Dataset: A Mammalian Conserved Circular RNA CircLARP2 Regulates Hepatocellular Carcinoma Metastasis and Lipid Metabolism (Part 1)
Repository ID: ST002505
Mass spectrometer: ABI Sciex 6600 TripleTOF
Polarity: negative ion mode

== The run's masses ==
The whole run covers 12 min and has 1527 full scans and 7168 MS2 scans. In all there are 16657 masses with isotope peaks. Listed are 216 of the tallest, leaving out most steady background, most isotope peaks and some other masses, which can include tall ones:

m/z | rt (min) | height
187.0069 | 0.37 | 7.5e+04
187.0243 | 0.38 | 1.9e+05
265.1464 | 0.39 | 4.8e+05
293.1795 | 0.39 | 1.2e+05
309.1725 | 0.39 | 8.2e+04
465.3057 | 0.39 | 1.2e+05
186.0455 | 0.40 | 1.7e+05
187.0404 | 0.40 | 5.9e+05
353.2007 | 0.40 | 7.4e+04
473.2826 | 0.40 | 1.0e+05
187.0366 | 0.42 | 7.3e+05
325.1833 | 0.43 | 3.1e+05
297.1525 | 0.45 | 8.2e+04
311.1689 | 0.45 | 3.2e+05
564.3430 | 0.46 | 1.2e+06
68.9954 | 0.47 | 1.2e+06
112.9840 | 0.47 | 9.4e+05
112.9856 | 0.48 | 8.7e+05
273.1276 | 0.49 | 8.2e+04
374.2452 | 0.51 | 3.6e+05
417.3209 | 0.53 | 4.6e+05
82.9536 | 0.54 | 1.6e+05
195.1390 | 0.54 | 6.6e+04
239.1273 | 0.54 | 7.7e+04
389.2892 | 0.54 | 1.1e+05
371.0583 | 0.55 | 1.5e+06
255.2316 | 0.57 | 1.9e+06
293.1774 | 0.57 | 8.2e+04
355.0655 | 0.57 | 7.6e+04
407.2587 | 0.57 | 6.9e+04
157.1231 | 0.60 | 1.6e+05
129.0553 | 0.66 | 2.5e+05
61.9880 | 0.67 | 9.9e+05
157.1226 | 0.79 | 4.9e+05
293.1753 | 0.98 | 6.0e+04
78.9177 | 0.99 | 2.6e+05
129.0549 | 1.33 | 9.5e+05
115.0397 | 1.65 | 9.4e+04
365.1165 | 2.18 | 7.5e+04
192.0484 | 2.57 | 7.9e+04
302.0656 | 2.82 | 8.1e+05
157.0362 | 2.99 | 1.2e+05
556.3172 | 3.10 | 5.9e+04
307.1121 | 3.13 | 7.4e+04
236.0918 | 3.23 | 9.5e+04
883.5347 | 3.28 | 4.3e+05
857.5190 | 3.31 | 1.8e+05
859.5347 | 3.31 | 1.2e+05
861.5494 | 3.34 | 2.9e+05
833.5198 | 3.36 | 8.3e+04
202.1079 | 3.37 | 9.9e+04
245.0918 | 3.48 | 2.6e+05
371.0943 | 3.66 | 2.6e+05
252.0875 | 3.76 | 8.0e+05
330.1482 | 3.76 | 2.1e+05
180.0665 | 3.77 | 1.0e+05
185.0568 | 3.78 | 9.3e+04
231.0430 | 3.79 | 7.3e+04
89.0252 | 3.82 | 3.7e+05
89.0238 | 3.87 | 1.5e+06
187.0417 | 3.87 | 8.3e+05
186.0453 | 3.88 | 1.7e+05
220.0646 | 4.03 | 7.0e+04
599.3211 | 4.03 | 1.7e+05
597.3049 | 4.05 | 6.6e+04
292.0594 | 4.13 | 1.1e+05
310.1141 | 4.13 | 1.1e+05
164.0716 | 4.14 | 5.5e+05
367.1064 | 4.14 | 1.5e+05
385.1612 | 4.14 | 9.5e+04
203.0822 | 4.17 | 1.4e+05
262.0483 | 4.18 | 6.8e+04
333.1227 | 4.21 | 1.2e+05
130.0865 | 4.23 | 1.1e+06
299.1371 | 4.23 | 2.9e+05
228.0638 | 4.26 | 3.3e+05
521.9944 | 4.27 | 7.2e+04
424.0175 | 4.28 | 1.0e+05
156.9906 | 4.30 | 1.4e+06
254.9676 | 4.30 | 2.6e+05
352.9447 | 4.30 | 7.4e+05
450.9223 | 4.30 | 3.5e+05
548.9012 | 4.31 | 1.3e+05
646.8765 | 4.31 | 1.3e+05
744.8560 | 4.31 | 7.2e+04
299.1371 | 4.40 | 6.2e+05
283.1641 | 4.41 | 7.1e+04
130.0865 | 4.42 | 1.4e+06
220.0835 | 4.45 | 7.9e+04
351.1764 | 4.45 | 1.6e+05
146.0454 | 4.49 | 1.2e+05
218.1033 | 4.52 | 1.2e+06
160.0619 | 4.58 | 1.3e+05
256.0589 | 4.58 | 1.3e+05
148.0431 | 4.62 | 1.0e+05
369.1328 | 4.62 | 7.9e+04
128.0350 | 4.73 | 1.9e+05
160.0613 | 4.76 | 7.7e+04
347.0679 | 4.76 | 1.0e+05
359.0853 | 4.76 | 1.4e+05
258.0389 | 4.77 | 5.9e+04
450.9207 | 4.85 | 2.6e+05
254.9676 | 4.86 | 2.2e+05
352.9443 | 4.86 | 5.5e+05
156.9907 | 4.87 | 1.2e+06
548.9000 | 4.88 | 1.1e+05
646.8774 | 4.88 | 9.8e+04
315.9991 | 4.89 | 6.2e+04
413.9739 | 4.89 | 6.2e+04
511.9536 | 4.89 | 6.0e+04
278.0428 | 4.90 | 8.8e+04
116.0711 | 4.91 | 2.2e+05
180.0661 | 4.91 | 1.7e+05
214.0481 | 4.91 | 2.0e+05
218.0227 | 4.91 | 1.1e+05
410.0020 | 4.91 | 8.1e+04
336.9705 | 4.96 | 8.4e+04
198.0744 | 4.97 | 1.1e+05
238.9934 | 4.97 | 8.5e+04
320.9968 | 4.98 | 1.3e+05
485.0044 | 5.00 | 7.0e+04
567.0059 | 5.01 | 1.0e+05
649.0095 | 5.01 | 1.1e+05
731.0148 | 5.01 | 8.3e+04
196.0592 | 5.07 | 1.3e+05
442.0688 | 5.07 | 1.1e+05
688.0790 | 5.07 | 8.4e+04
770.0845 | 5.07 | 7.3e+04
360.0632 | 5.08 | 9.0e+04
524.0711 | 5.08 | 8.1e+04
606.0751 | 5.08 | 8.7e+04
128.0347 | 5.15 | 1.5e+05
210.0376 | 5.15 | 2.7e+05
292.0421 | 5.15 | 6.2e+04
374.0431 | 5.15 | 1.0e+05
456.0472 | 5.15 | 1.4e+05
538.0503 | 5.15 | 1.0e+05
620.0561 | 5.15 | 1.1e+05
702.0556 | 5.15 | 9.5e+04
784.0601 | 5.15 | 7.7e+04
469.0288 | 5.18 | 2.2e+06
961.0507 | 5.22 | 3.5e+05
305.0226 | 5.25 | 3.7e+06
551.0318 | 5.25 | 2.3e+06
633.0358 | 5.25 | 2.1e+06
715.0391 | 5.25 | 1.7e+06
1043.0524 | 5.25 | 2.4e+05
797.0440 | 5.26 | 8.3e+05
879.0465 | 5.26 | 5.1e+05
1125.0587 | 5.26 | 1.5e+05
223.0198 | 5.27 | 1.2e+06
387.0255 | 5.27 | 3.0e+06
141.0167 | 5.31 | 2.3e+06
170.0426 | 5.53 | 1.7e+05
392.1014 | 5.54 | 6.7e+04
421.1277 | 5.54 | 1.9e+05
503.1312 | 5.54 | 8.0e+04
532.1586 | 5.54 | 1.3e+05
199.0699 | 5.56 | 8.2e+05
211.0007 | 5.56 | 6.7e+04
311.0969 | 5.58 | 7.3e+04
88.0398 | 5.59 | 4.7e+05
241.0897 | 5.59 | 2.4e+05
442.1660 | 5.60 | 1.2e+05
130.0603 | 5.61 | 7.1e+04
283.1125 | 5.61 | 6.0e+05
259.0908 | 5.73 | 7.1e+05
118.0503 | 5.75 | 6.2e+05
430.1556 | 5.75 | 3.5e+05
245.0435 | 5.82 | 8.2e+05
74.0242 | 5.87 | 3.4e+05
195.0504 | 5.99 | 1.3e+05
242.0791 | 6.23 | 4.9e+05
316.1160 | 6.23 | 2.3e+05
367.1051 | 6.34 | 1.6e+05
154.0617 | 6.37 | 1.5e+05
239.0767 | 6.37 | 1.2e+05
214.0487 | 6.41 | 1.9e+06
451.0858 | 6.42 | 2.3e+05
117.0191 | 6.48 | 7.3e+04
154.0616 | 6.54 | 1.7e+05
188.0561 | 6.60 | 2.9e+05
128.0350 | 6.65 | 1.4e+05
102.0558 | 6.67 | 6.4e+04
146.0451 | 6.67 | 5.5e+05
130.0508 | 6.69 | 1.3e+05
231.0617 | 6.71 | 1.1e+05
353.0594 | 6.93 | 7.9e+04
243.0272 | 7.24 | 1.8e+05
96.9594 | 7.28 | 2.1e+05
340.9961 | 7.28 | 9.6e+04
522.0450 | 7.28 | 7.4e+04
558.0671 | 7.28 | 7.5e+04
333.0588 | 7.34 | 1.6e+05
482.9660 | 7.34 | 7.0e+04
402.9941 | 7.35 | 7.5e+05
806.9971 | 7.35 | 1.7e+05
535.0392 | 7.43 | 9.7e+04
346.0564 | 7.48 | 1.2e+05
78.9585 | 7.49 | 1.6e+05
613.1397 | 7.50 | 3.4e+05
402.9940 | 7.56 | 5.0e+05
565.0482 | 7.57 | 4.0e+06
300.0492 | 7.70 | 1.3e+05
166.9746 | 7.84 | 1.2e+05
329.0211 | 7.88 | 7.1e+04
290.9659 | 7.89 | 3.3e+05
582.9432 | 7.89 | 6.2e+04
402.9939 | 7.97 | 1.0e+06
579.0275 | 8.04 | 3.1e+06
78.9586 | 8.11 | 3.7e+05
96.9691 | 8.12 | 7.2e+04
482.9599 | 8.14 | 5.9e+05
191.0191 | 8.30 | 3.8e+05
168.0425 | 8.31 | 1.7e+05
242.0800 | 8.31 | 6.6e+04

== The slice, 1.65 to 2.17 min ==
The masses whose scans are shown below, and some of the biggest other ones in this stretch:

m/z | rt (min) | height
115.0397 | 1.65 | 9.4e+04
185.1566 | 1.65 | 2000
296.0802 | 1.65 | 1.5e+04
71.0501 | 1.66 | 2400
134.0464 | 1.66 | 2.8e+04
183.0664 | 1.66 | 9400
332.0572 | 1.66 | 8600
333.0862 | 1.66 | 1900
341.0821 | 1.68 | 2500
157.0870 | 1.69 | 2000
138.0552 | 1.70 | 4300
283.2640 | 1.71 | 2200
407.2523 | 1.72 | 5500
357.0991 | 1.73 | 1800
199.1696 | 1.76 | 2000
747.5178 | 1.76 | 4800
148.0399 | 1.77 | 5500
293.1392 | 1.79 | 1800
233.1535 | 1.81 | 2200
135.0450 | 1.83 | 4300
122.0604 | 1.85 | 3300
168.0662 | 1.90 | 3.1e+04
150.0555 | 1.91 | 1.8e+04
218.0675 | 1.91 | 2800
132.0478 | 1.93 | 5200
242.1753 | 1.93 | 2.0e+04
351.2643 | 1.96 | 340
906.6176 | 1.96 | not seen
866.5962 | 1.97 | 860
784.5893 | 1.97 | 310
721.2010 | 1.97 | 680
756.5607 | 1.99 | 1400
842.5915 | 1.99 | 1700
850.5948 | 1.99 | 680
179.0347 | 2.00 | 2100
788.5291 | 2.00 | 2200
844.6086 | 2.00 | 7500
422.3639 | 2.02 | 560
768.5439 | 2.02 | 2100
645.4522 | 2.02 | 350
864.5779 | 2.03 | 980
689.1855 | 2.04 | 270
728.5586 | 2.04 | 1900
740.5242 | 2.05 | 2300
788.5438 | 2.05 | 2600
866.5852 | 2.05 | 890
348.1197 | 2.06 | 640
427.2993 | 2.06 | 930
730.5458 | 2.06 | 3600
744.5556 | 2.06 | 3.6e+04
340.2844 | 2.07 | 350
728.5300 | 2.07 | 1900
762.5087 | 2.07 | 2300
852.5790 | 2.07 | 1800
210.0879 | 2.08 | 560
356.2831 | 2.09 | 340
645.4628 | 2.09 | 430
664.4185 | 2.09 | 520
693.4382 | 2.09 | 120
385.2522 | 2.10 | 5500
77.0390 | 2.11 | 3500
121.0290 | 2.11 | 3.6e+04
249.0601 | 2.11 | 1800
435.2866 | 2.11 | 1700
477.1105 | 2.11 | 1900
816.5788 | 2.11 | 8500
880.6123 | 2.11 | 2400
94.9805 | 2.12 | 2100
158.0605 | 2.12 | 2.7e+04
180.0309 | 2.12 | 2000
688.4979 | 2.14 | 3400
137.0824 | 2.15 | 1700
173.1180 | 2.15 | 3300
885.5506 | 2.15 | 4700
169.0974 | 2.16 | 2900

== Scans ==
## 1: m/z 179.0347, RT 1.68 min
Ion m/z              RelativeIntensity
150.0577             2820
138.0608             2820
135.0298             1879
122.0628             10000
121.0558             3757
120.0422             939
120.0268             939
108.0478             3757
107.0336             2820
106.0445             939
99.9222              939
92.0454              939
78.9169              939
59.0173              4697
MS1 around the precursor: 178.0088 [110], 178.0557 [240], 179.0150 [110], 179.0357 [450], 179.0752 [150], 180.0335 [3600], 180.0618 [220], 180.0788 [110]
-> Ion formula probably C9H7O4-. Some main peaks are unassigned, so the spectrum may be mixed.

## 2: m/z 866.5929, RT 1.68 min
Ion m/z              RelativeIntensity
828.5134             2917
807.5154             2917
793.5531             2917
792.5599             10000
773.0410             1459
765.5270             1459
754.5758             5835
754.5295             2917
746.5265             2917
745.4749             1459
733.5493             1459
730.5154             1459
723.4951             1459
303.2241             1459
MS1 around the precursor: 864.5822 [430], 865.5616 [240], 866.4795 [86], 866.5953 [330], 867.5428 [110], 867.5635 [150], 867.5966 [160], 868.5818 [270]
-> Ion formula probably C48H85NO10P-.

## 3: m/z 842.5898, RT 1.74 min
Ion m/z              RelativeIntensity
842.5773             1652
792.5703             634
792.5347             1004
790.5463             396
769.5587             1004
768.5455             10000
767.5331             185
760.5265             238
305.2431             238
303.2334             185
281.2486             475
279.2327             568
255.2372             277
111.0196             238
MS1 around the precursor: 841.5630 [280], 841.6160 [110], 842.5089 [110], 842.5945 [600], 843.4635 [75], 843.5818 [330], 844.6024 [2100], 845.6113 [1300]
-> Ion formula C46H85NO10P-; adduct and structure open. Some main peaks are unassigned, so the spectrum may be mixed.

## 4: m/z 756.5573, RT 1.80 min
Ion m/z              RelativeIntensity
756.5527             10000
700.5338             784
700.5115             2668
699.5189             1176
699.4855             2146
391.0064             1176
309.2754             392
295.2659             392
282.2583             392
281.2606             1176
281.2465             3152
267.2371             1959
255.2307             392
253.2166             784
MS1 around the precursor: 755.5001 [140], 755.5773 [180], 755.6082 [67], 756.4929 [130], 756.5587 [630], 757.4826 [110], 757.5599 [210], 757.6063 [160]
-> Ion formula probably C42H79NO8P-.
Peak assignments: 756.5527: C42H79NO8P- (precursor); 700.5338: C39H75NO7P-; 295.2659: C19H35O2-; 281.2465: C18H33O2-; 255.2307: C16H31O2-; 253.2166: C16H29O2-

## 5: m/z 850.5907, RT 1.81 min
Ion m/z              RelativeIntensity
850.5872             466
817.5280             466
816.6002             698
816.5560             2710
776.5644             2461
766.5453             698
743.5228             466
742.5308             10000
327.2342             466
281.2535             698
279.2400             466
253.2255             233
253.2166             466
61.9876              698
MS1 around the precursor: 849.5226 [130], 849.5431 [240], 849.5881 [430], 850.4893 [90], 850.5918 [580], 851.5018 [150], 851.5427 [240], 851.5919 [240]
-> Ion formula C48H85NO9P-; adduct and structure open. A better scan would help confirm this. (p = 0.96).
Peak assignments: 850.5872: C48H85NO9P- (precursor); 816.5560: C47H79NO8P-; 743.5228: C41H76O9P-; 327.2342: C22H31O2-; 253.2166: C16H29O2-

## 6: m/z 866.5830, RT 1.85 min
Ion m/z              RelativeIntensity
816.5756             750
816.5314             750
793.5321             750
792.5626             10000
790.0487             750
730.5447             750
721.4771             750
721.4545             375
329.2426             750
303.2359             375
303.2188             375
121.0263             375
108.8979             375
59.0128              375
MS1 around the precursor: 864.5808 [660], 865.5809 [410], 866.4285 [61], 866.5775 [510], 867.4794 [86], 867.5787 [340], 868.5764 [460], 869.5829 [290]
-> Ion formula probably C48H83NO10P-. What was isolated is the M+2 isotope of that ion.

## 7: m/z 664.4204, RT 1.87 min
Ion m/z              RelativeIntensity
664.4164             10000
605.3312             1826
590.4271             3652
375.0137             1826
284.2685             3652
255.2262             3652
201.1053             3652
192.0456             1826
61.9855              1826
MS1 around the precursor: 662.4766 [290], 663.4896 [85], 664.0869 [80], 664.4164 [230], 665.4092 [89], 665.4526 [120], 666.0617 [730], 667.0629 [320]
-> Ion formula probably C33H63NO10P-. The spectrum may be mixed.

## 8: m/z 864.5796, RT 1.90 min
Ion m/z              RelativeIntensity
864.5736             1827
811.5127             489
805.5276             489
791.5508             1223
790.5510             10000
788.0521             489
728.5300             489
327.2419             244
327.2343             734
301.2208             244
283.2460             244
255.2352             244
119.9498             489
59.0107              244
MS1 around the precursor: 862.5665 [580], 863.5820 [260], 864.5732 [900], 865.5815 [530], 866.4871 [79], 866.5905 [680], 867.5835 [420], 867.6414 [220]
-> Likely the lipid PC 38:6 (C46H80NO8P, [M+CH3COO]-). (p = 0.79).
Peak assignments: 864.5736: C48H83NO10P- (precursor); 327.2343: C22H31O2-

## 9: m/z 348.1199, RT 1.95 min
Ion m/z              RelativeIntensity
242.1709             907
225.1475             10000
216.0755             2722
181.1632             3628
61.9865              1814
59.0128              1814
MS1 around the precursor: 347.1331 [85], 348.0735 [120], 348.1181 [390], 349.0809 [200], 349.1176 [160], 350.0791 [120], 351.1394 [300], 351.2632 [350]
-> Ion formula probably C16H18N3O6-. A better scan would help confirm this. Some main peaks are unassigned, so the spectrum may be mixed.

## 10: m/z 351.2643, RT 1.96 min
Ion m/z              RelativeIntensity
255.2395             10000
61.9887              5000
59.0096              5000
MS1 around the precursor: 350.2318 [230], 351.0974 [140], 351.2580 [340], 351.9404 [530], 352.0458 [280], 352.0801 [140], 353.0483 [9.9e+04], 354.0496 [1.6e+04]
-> Ion formula probably C20H35N2O3-. Possibly formed in the source. Some main peaks are unassigned, so the spectrum may be mixed.

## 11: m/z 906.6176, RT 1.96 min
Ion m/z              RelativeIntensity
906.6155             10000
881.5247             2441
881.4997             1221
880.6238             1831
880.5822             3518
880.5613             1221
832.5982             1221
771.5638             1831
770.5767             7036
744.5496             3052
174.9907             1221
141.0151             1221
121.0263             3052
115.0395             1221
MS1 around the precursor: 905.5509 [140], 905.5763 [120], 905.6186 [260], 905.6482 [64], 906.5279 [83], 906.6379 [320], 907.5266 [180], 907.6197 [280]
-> Ion formula probably C51H89NO10P-. A better scan would help confirm this.

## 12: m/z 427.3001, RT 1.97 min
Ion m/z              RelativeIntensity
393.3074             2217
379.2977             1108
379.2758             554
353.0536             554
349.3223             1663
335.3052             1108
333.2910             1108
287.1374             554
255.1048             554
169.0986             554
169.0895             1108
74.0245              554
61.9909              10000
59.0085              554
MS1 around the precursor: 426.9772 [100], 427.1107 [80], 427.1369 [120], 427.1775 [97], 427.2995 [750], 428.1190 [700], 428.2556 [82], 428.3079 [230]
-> Small ions: 74.0245 C2H4NO2-. Formula: undetermined. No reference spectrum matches. The spectrum may be mixed.

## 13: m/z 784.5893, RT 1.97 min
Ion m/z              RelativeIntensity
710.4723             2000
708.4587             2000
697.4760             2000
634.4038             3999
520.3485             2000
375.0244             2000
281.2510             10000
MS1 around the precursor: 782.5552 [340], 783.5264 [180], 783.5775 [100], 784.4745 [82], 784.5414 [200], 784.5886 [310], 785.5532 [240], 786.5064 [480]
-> Ion formula probably C44H83NO8P-. The spectrum may be mixed.

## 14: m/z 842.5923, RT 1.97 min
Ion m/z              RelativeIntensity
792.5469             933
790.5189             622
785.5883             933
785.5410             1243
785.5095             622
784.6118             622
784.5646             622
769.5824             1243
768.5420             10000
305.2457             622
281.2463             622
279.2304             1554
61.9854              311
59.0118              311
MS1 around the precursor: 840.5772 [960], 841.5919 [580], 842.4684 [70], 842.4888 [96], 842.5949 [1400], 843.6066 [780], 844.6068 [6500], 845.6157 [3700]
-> Ion formula C46H85NO10P-; adduct and structure open. Some main peaks are unassigned, so the spectrum may be mixed.

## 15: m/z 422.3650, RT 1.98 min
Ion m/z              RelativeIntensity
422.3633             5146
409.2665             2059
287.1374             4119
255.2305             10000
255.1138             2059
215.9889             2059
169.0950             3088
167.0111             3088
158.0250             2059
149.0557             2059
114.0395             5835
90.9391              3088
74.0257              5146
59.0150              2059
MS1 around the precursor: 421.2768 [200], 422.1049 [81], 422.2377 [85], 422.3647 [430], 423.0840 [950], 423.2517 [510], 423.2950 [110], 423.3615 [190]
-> Ion formula probably C26H48NO3-. A better scan would help confirm this. Some main peaks are unassigned, so the spectrum may be mixed. The spectrum may be mixed.

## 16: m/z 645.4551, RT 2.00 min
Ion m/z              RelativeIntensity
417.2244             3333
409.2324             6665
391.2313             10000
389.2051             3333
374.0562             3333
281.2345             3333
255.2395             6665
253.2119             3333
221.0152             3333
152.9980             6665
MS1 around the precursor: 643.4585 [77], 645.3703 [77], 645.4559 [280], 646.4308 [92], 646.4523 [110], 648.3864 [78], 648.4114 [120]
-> Ion formula probably C35H66O8P-.

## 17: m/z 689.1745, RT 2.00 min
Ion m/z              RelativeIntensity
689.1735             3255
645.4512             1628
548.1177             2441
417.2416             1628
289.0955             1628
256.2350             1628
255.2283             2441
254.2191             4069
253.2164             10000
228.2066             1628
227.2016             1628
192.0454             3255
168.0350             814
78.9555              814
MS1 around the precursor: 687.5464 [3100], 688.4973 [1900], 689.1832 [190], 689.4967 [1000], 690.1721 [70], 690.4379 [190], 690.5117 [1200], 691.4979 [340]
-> Formula: undetermined. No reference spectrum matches.

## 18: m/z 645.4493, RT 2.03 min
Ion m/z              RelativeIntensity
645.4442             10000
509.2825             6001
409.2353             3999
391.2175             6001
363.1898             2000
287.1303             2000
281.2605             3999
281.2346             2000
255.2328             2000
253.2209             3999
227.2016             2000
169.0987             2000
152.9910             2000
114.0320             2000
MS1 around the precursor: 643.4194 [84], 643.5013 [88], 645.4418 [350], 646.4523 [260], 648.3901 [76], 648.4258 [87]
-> Ion formula probably C35H66O8P-.

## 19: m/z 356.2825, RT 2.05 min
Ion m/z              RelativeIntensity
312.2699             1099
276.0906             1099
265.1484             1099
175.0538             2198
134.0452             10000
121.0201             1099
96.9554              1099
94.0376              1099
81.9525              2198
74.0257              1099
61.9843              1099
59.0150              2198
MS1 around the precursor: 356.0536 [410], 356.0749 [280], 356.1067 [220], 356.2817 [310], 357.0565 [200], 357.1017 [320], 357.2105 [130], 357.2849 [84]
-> Small ions: 74.0257 C2H4NO2-, 59.0150 C2H3O2-. Formula: undetermined. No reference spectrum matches. The spectrum may be mixed.

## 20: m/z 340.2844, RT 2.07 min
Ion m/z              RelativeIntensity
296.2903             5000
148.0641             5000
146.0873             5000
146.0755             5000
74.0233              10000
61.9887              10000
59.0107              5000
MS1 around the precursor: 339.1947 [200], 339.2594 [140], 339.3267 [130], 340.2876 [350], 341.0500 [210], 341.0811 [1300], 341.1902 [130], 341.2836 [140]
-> Ion formula probably C20H38NO3-. A better scan would help confirm this. The spectrum may be mixed.

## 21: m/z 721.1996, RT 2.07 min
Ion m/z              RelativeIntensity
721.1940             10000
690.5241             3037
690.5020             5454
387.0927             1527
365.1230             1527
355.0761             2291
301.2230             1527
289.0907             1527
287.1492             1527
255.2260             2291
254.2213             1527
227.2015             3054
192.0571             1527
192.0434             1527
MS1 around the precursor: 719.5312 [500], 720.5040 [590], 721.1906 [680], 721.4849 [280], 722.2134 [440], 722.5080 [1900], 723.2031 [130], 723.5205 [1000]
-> Ion formula probably C33H37O18-.

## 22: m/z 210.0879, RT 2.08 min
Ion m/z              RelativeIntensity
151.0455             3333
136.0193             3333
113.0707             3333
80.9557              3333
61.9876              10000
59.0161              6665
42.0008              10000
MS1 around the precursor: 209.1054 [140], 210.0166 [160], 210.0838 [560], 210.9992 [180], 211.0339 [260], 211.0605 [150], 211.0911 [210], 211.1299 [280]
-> Ion formula probably C9H12N3O3-. Some main peaks are unassigned, so the spectrum may be mixed.

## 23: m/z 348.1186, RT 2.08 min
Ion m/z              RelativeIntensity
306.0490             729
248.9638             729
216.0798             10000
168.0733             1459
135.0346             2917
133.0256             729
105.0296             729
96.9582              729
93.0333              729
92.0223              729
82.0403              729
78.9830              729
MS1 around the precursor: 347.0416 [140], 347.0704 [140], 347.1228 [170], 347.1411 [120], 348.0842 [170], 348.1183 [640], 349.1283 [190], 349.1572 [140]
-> Ion formula probably C16H18N3O6-. A better scan would help confirm this. (p = 0.78).
Peak assignments: 133.0256: C3H5N2O4-; 105.0296: C2H5N2O3-; 82.0403: C3H4N3-

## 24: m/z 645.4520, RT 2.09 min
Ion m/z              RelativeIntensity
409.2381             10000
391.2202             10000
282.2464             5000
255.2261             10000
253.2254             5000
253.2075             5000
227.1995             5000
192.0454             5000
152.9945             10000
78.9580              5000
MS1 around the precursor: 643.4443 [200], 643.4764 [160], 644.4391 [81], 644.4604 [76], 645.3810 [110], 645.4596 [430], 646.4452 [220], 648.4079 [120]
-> Likely the lipid PA 32:1 (C35H67O8P, [M-H]-). (p = 0.86).
Peak assignments: 409.2381: C19H38O7P-; 227.1995: C14H27O2-; 152.9945: C3H6O5P-; 78.9580: O3P-

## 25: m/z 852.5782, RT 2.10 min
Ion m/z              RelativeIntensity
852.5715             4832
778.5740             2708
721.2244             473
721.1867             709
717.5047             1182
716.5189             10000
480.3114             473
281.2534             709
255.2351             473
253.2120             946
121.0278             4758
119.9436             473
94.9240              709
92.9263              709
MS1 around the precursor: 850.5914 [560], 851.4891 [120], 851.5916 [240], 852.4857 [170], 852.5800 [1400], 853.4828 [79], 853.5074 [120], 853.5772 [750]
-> A weak lead: PC 38:5, C46H82NO8P, [M+HCOO]-. (p = 0.65).
Peak assignments: 852.5715: C47H83NO10P- (precursor); 778.5740: C45H81NO7P-; 480.3114: C23H47NO7P-

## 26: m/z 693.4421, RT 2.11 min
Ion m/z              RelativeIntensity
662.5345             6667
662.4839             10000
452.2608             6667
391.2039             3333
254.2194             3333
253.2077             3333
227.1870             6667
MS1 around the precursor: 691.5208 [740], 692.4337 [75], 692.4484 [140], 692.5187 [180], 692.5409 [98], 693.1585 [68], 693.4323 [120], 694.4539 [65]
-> Ion formula probably C37H67NaO8P-. Another ion of the same compound would help confirm this.

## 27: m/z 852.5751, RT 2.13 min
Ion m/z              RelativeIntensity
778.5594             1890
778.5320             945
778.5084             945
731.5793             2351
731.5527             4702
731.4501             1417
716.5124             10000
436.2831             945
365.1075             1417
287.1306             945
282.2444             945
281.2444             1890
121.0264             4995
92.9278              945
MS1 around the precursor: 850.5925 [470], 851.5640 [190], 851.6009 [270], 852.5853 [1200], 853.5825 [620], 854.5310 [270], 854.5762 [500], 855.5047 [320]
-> Ion formula probably C47H83NO10P-.

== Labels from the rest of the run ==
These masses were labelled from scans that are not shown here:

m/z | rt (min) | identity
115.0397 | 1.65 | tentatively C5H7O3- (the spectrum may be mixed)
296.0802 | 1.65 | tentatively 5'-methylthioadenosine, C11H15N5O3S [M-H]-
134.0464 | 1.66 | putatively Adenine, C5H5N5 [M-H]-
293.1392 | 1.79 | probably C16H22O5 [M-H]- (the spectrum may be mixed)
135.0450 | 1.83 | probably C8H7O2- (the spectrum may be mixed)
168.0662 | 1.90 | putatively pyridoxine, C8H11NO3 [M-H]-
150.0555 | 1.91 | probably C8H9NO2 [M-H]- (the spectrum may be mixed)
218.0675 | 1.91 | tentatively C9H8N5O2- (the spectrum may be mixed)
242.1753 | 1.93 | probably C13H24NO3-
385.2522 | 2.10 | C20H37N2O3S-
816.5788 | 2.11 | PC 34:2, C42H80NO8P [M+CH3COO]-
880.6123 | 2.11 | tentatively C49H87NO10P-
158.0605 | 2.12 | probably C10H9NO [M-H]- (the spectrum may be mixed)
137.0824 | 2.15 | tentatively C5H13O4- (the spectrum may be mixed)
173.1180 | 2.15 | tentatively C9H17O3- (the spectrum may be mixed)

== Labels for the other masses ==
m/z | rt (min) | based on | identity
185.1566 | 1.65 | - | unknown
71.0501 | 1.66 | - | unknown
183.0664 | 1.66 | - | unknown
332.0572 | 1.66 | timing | probably [M+Cl]- of the molecule that gives 296.0802 (tentatively 5'-methylthioadenosine)
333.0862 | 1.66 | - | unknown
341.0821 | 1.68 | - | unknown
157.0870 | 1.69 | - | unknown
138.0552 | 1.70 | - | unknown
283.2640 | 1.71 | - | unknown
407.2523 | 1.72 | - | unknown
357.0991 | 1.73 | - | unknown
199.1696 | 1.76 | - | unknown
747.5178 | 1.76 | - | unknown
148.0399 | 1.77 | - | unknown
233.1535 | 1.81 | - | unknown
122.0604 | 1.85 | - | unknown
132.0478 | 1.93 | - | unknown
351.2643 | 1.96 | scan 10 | tentatively C20H35N2O3- (the spectrum may be mixed)
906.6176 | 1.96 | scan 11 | tentatively C51H89NO10P- (not in the survey scan, so doubtful)
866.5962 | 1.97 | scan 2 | tentatively C48H85NO10P-
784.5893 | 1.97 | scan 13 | tentatively C44H83NO8P- (the spectrum may be mixed)
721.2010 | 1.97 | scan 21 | tentatively C33H37O18-
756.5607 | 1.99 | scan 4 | tentatively C42H79NO8P-
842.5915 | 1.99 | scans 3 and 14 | probably C46H85NO10P- (the spectrum may be mixed)
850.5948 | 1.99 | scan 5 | probably C48H85NO9P-
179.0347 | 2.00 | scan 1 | tentatively C9H7O4- (the spectrum may be mixed)
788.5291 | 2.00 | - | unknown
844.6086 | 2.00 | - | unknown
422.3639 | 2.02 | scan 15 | tentatively C26H48NO3- (the spectrum may be mixed)
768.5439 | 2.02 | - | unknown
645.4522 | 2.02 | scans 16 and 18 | tentatively C35H66O8P-
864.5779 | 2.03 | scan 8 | likely PC 38:6, C46H80NO8P [M+CH3COO]-
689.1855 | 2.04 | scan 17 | unknown
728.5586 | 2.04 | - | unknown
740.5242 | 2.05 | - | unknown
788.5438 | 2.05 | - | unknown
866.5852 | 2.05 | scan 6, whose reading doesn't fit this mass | unknown
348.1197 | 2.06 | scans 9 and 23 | tentatively C16H18N3O6- (the spectrum may be mixed)
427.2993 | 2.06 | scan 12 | unknown
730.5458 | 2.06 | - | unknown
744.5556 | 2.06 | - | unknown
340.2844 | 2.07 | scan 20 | tentatively C20H38NO3- (the spectrum may be mixed)
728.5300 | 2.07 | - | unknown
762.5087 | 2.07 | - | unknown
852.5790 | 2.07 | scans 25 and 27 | tentatively PC 38:5, C46H82NO8P [M+HCOO]-
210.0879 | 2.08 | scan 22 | tentatively C9H12N3O3- (the spectrum may be mixed)
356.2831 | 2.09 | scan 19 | unknown
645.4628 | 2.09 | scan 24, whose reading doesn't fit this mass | unknown
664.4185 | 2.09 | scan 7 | tentatively C33H63NO10P- (the spectrum may be mixed)
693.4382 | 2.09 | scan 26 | tentatively C37H67NaO8P-
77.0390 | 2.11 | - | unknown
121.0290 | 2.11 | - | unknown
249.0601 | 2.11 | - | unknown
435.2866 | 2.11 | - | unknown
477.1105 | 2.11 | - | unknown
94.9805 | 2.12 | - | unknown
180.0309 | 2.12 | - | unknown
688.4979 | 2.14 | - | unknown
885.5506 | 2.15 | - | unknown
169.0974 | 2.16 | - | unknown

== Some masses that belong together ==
- At 1.65 min, 2 masses probably come from one molecule, tentatively 5'-methylthioadenosine (C11H15N5O3S): 296.0802 [M-H]- and 332.0572 [M+Cl]-.